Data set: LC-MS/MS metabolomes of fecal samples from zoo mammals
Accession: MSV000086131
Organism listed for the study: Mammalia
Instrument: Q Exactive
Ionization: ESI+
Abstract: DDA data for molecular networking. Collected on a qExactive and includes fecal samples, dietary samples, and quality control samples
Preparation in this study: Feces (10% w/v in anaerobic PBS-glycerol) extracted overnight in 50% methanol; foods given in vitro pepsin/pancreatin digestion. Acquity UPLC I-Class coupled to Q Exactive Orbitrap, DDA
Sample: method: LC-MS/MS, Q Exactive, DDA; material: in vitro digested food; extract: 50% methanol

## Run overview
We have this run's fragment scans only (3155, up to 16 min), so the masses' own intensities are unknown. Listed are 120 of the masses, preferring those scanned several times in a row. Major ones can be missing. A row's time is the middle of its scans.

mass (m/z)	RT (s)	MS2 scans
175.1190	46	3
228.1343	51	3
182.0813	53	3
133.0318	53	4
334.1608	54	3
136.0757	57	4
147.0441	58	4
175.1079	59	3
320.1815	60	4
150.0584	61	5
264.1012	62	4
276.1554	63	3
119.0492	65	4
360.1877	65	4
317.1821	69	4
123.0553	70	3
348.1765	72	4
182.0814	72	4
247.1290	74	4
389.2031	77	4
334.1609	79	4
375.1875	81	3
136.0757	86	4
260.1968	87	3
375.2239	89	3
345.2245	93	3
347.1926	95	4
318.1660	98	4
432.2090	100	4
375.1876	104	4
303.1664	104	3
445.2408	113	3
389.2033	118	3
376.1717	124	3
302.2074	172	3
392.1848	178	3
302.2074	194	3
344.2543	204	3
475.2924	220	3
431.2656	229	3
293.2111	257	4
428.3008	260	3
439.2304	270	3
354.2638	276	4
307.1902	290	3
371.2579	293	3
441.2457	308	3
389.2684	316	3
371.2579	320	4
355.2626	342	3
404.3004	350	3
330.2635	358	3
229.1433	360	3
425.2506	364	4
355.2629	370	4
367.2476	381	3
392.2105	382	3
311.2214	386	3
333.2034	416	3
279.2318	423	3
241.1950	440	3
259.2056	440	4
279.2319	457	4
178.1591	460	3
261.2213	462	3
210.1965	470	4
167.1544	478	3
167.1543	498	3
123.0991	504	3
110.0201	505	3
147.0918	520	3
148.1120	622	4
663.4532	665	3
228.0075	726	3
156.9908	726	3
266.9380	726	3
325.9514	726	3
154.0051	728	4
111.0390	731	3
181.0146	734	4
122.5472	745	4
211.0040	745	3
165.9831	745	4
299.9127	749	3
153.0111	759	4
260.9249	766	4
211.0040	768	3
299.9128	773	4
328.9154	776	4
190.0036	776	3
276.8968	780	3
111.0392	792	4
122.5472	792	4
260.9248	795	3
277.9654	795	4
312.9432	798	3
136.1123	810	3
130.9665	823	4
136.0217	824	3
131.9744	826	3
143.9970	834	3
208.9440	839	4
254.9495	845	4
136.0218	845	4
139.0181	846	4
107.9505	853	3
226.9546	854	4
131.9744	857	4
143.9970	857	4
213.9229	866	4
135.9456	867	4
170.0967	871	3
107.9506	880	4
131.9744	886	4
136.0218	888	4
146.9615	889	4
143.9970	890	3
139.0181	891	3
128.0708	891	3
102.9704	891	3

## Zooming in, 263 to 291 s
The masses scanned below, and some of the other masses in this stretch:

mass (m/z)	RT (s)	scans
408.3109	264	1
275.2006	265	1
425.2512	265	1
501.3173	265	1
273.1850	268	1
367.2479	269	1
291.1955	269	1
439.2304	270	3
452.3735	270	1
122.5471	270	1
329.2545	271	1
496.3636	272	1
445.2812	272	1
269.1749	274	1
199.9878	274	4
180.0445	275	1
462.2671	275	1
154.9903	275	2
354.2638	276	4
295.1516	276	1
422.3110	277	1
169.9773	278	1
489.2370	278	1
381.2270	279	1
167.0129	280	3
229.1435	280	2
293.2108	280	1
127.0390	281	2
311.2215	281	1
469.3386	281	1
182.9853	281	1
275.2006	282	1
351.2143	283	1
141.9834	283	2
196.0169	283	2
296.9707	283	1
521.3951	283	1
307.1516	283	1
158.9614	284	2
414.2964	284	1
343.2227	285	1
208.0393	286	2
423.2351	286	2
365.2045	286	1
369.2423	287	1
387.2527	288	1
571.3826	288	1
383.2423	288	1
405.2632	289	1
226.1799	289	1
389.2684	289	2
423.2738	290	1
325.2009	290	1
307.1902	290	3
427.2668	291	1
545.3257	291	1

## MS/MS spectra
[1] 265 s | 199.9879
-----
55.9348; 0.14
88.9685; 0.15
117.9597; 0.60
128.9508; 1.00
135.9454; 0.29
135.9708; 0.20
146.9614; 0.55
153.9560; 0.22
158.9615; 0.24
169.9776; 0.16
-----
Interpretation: Likely inorganic or metal-containing ion. Estimated probability 0.80.

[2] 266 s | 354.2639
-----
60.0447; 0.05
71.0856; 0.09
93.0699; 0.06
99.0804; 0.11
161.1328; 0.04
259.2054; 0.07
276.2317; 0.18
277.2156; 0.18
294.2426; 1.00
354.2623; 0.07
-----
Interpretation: Ion formula C20H36NO4+; adduct and structure open. Estimated probability 1.00.
Peaks:
  354.2623 = C20H36NO4+ (precursor)
  294.2426 = C18H32NO2+ (loss of C2H4O2)
  277.2156 = C18H29O2+ (loss of C2H7NO2)
  276.2317 = C18H30NO+ (loss of C2H6O3)
  259.2054 = C18H27O+
  161.1328 = C12H17+ (loss of C8H19NO4)
  99.0804 = C6H11O+
  93.0699 = C7H9+
  71.0856 = C5H11+
  60.0447 = C2H6NO+

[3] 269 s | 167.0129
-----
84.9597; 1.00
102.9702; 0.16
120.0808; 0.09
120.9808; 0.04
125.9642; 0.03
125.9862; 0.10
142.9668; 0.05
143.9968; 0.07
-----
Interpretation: Likely inorganic or metal-containing ion. Estimated probability 0.80.

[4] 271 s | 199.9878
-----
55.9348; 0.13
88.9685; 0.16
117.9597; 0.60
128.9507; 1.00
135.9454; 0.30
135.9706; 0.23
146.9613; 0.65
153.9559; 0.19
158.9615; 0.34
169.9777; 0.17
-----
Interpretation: Likely inorganic or metal-containing ion. Estimated probability 0.80.

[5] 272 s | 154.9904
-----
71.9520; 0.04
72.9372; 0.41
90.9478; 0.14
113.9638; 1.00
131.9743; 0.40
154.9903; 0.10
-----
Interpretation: Likely inorganic or metal-containing ion. Estimated probability 0.80.

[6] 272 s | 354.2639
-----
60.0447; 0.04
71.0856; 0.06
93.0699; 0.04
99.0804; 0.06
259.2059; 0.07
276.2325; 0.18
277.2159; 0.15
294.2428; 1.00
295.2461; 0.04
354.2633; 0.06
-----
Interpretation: Ion formula C20H36NO4+; adduct and structure open. Estimated probability 1.00.
Peaks:
  354.2633 = C20H36NO4+ (precursor)
  294.2428 = C18H32NO2+ (loss of C2H4O2)
  277.2159 = C18H29O2+ (loss of C2H7NO2)
  276.2325 = C18H30NO+ (loss of C2H6O3)
  259.2059 = C18H27O+
  99.0804 = C6H11O+
  71.0856 = C5H11+

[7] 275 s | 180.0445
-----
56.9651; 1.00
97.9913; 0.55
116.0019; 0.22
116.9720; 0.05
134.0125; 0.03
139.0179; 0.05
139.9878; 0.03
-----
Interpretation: Likely calcium adduct ion: CaC6H10N3O+. Estimated probability 0.94.

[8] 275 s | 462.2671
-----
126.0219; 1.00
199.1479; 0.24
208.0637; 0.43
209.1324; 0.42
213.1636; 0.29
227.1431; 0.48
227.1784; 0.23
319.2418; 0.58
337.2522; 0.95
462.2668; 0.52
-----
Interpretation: Ion formula probably C26H40NO4S+. Estimated probability 0.64.
Peaks:
  462.2668 = C26H40NO4S+ (precursor)
  337.2522 = C24H33O+ (loss of C2H7NO3S)
  319.2418 = C24H31+
  227.1784 = C17H23+
  227.1431 = C16H19O+
  213.1636 = C16H21+
  209.1324 = C16H17+
  208.0637 = C7H14NO4S+
  199.1479 = C15H19+
  126.0219 = C2H8NO3S+

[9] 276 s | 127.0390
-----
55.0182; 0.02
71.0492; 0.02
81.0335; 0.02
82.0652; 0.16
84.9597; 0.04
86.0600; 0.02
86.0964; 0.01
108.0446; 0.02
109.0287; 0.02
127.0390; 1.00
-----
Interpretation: Ion formula C6H7O3+; adduct and structure open.

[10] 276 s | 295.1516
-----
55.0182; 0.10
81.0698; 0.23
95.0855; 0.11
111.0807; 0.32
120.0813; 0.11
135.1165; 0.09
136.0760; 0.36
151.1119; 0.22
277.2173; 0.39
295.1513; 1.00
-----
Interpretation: Fragments with one fitting formula: 151.1119 C10H15O+, 136.0760 C8H10NO+, 135.1165 C10H15+, 120.0813 C8H10N+, 111.0807 C7H11O+, 95.0855 C7H11+, 81.0698 C6H9+, 55.0182 C3H3O+. Often a marker: 136.0760 (tyrosine immonium), 120.0813 (phenylalanine immonium); isomers are possible.

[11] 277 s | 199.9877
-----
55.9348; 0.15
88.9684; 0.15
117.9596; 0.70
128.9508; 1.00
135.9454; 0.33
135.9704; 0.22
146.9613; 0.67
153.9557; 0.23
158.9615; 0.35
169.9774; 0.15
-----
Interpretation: Likely inorganic or metal-containing ion. Estimated probability 0.80.

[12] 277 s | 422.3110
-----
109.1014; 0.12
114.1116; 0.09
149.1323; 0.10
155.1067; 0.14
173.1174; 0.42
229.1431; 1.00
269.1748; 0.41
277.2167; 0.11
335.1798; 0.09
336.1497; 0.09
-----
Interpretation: Likely formula C21H40O7 ([M+NH4]+, ion C21H44NO7+). Estimated probability 0.89.
Peaks:
  277.2167 = C18H29O2+
  229.1431 = C12H21O4+
  173.1174 = C9H17O3+
  155.1067 = C9H15O2+
  149.1323 = C11H17+
  109.1014 = C8H13+

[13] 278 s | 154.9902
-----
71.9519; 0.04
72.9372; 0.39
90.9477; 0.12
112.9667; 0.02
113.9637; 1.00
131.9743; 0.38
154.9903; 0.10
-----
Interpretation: Likely inorganic or metal-containing ion. Estimated probability 0.80.

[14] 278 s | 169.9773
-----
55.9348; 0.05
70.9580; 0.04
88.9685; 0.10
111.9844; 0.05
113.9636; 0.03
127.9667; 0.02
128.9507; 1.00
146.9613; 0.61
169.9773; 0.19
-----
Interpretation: Likely inorganic or metal-containing ion. Estimated probability 0.80.

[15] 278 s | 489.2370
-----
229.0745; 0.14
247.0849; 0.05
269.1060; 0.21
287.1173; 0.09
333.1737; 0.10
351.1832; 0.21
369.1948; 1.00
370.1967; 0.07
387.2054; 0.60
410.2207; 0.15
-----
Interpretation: Candidate ion formulas, none certain: C21H37N4O7S+, score 0.09.

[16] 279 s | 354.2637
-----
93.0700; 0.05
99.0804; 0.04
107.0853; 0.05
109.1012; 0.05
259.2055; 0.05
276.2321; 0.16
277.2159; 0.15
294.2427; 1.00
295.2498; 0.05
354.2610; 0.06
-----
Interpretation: Ion formula C20H36NO4+; adduct and structure open. Estimated probability 1.00.
Peaks:
  354.2610 = C20H36NO4+ (precursor)
  294.2427 = C18H32NO2+ (loss of C2H4O2)
  277.2159 = C18H29O2+ (loss of C2H7NO2)
  276.2321 = C18H30NO+ (loss of C2H6O3)
  259.2055 = C18H27O+
  109.1012 = C8H13+
  107.0853 = C8H11+
  99.0804 = C6H11O+
  93.0700 = C7H9+

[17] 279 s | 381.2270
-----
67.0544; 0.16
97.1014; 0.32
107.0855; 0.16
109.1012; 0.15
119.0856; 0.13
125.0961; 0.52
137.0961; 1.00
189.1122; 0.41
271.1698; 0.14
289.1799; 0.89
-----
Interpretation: Ion formula probably C21H33O6+. Estimated probability 0.53.
Peaks:
  289.1799 = C18H25O3+ (loss of C3H8O3)
  271.1698 = C18H23O2+
  189.1122 = C9H17O4+ (loss of C12H16O2)
  137.0961 = C9H13O+
  125.0961 = C8H13O+
  119.0856 = C9H11+
  109.1012 = C8H13+
  107.0855 = C8H11+
  97.1014 = C7H13+
  67.0544 = C5H7+

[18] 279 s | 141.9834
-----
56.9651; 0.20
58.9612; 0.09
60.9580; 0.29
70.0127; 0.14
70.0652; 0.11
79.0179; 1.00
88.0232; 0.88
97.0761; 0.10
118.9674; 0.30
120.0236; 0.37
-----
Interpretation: Fragments with one fitting formula: 79.0179 C5H3O+.

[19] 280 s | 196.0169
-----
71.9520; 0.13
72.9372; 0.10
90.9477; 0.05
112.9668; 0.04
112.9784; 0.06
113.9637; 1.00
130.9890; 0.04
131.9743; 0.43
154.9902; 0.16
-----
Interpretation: Likely inorganic or metal-containing ion. Estimated probability 0.80.

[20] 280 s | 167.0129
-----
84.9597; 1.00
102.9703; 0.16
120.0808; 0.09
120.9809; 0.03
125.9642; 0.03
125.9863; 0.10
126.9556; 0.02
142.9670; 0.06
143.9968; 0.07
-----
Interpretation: Likely inorganic or metal-containing ion. Estimated probability 0.80.

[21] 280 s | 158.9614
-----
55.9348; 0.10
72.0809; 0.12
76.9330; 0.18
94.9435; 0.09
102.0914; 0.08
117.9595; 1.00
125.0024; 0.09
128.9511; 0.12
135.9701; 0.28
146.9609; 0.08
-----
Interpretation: Likely salt cluster ion. Estimated probability 0.80.

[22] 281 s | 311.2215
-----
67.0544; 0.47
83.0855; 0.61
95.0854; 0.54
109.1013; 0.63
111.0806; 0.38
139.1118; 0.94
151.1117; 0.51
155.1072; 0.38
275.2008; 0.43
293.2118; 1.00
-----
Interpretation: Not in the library, but it fragments like FA 18:3;O offset by +15.9949 = +O. (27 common, 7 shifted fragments) So [M+H]+ of C18H30O4. The scaffold is a hypothesis.
Peaks:
  293.2118 = C18H29O3+ (loss of H2O)
  275.2008 = C18H27O2+ (loss of 2 H2O)
  151.1117 = C10H15O+ (loss of C8H16O3)
  139.1118 = C9H15O+ (loss of C9H16O3)
  111.0806 = C7H11O+
  109.1013 = C8H13+
  95.0854 = C7H11+
  83.0855 = C6H11+
  67.0544 = C5H7+

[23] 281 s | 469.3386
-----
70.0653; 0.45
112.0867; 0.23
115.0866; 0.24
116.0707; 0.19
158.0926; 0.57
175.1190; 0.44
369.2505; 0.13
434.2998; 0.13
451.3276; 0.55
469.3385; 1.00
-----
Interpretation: Likely formula C24H44N4O5 ([M+H]+, ion C24H45N4O5+). Estimated probability 0.83. Likely class: Carboxylic acids and derivatives.
Peaks:
  469.3385 = C24H45N4O5+ (precursor)
  451.3276 = C24H43N4O4+ (loss of H2O)
  434.2998 = C24H40N3O4+ (loss of H2O + NH3)
  369.2505 = C18H33N4O4+ (loss of C6H12O)
  175.1190 = C6H15N4O2+
  158.0926 = C6H12N3O2+
  116.0707 = C5H10NO2+
  115.0866 = C5H11N2O+
  112.0867 = C5H10N3+
  70.0653 = C4H8N+

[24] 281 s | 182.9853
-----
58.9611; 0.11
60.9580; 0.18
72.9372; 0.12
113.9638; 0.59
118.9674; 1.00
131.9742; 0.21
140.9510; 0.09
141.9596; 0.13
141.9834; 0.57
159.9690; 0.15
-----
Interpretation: Likely inorganic or metal-containing ion. Estimated probability 0.80.

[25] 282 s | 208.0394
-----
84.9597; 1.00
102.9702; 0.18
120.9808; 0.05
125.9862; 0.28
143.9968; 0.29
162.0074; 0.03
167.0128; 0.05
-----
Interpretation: Likely calcium adduct ion: CaC7H10N3O2+. Estimated probability 0.80.

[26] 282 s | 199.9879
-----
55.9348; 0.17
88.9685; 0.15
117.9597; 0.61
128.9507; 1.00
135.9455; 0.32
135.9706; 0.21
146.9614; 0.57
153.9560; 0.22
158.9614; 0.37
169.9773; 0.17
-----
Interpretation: Likely inorganic or metal-containing ion. Estimated probability 0.80.

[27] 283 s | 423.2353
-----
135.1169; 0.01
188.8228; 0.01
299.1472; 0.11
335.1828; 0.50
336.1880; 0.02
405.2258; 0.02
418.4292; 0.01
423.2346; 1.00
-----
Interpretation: Ion formula C21H36NaO7+; adduct and structure open. Estimated probability 0.93.
Peaks:
  423.2346 = C21H36NaO7+ (precursor)
  335.1828 = C17H28NaO5+ (loss of C4H8O2)
  299.1472 = C13H24NaO6+ (loss of C8H12O)

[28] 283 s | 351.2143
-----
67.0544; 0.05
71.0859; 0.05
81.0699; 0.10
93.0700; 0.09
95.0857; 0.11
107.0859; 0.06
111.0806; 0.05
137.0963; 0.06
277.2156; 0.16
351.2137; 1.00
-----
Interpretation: Ion formula probably C18H32NaO5+. A better scan would help confirm this. Estimated probability 0.66.
Peaks:
  351.2137 = C18H32NaO5+ (precursor)
  277.2156 = C18H29O2+
  137.0963 = C9H13O+
  111.0806 = C7H11O+
  107.0859 = C8H11+
  95.0857 = C7H11+
  93.0700 = C7H9+
  81.0699 = C6H9+
  71.0859 = C5H11+
  67.0544 = C5H7+

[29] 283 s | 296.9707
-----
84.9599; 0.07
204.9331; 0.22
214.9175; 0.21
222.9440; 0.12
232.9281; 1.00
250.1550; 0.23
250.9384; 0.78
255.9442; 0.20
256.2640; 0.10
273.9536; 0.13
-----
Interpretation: Likely inorganic or metal-containing ion. Estimated probability 0.80.

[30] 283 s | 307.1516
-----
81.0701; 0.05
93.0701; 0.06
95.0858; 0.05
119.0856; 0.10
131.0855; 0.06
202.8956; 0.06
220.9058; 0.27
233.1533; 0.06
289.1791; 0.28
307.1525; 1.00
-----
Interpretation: Ion formula probably C15H24NaO5+. Estimated probability 0.66.
Chance of each structure for C15H24O5 [M+Na]+:
  Dihydroartemisinin, CC1CCC2C(C)C(O)OC3OC4(C)CCC1C32OO4, p=26%
  something else, p=74%
Peaks:
  307.1525 = C15H24NaO5+ (precursor)
  233.1533 = C15H21O2+
  131.0855 = C10H11+
  119.0856 = C9H11+ (loss of C6H13NaO5)
  95.0858 = C7H11+
  93.0701 = C7H9+
  81.0701 = C6H9+

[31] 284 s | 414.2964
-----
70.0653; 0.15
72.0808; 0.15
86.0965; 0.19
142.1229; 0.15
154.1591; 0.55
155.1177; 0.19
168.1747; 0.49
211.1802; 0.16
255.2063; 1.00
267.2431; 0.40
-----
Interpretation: Candidate ion formulas, none certain: C21H40N3O5+, score 0.50. Top candidate: [M+H]+ of C21H39N3O5. Assuming C21H40N3O5+: assigned product ions: 267.2431 C16H31N2O+, 255.2063 C14H27N2O2+, 211.1802 C12H23N2O+, 168.1747 C11H22N+, 155.1177 C8H15N2O+, 154.1591 C10H20N+, 142.1229 C8H16NO+, 86.0965 C5H12N+, 72.0808 C4H10N+, 70.0653 C4H8N+.

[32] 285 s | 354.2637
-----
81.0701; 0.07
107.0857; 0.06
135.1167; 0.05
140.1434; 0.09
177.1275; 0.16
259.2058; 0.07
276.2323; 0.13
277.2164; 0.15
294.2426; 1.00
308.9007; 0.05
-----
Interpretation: Ion formula C20H36NO4+; adduct and structure open. Estimated probability 1.00.
Peaks:
  294.2426 = C18H32NO2+ (loss of C2H4O2)
  277.2164 = C18H29O2+ (loss of C2H7NO2)
  276.2323 = C18H30NO+ (loss of C2H6O3)
  259.2058 = C18H27O+
  177.1275 = C12H17O+ (loss of C8H19NO3)
  140.1434 = C9H18N+
  135.1167 = C10H15+
  107.0857 = C8H11+
  81.0701 = C6H9+

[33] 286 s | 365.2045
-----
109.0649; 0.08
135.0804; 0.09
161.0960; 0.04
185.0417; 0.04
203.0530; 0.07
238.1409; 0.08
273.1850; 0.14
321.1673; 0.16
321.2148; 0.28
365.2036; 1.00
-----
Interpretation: Ion formula probably C17H30N2NaO5+. Another ion of the same compound would help confirm this. Estimated probability 0.64.
Peaks:
  365.2036 = C17H30N2NaO5+ (precursor)
  321.2148 = C16H30N2NaO3+ (loss of CO2)
  321.1673 = C16H26NaO5+ (loss of CH4N2)
  238.1409 = C11H21NNaO3+ (loss of C6H9NO2)
  185.0417 = C6H10NaO5+ (loss of C11H20N2)
  161.0960 = C11H13O+
  135.0804 = C9H11O+
  109.0649 = C7H9O+

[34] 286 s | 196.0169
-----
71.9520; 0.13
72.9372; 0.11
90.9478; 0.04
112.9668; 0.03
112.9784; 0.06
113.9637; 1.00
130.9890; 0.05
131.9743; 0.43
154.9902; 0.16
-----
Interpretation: Likely inorganic or metal-containing ion. Estimated probability 0.80.

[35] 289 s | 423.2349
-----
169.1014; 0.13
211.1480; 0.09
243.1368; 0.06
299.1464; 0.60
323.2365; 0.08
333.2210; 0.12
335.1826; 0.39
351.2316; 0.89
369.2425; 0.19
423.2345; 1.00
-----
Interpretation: Ion formula probably C21H36NaO7+. A better scan would help confirm this.

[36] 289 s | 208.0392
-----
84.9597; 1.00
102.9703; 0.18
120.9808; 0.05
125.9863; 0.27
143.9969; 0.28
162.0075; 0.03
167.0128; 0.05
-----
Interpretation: Likely calcium adduct ion: CaC7H10N3O2+. Estimated probability 0.80.

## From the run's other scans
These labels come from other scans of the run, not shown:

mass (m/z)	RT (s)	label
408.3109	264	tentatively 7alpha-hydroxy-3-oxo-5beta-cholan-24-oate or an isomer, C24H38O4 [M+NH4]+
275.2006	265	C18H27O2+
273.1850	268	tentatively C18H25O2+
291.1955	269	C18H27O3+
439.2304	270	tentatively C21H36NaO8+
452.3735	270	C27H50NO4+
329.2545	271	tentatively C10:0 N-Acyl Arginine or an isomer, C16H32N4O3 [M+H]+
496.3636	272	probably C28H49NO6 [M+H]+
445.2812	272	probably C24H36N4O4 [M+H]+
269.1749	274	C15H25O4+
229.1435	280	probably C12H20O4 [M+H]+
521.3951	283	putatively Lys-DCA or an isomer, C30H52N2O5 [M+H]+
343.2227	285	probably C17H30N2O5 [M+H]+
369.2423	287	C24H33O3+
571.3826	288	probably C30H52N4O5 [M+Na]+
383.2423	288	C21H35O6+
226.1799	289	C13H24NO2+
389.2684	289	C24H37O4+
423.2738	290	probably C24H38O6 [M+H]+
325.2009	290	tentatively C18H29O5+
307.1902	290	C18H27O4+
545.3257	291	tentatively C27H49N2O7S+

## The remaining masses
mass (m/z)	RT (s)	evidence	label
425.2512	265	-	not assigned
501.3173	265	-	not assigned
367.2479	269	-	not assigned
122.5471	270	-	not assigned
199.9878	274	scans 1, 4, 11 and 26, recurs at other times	probably an inorganic or metal-containing ion (perhaps background, or a peak's tail)
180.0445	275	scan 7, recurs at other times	probably a calcium adduct ion (perhaps background, or a peak's tail)
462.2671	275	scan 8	tentatively C26H40NO4S+
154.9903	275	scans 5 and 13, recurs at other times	probably an inorganic or metal-containing ion (perhaps background, or a peak's tail)
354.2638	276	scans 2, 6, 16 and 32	C20H36NO4+
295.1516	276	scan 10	not assigned
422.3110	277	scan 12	probably C21H40O7 [M+NH4]+
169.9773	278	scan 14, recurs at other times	probably an inorganic or metal-containing ion (perhaps background, or a peak's tail)
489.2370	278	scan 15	not assigned
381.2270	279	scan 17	tentatively C21H33O6+
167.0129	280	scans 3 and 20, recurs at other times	probably an inorganic or metal-containing ion (perhaps background, or a peak's tail)
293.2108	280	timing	probably [M+H-H2O]+ of the molecule that gives 311.2215 (C18H30O4)
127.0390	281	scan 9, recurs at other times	probably C6H7O3+ (perhaps background, or a peak's tail)
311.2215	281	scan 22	probably C18H30O4 [M+H]+
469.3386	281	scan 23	probably C24H44N4O5 [M+H]+
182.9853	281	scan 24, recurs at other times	probably an inorganic or metal-containing ion (perhaps background, or a peak's tail)
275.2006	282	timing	probably [M+H-2H2O]+ of the molecule that gives 311.2215 (C18H30O4)
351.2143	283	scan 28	tentatively C18H32NaO5+
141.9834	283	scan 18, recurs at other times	not assigned (perhaps background, or a peak's tail)
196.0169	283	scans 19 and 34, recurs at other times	probably an inorganic or metal-containing ion (perhaps background, or a peak's tail)
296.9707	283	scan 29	probably an inorganic or metal-containing ion
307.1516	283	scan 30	tentatively C15H24NaO5+
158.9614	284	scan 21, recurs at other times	probably a salt cluster ion (perhaps background, or a peak's tail)
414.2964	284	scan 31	not assigned
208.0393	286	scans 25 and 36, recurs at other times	probably a calcium adduct ion (perhaps background, or a peak's tail)
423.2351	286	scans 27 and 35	C21H36NaO7+
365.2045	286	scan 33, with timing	probably [M+Na]+ of the molecule that gives 343.2227 (C17H30N2O5)
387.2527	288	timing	probably [M+H-2H2O]+ of the molecule that gives 423.2738 (C24H38O6)
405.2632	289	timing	probably [M+H-H2O]+ of the molecule that gives 423.2738 (C24H38O6)
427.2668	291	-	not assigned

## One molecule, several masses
- At 281 s, 3 masses probably come from one molecule, C18H30O4: 311.2215 [M+H]+, 293.2108 [M+H-H2O]+ and 275.2006 [M+H-2H2O]+.
- At 285 s, 2 masses probably come from one molecule, C17H30N2O5: 343.2227 [M+H]+ and 365.2045 [M+Na]+.
- At 290 s, 3 masses probably come from one molecule, C24H38O6: 423.2738 [M+H]+, 405.2632 [M+H-H2O]+ and 387.2527 [M+H-2H2O]+.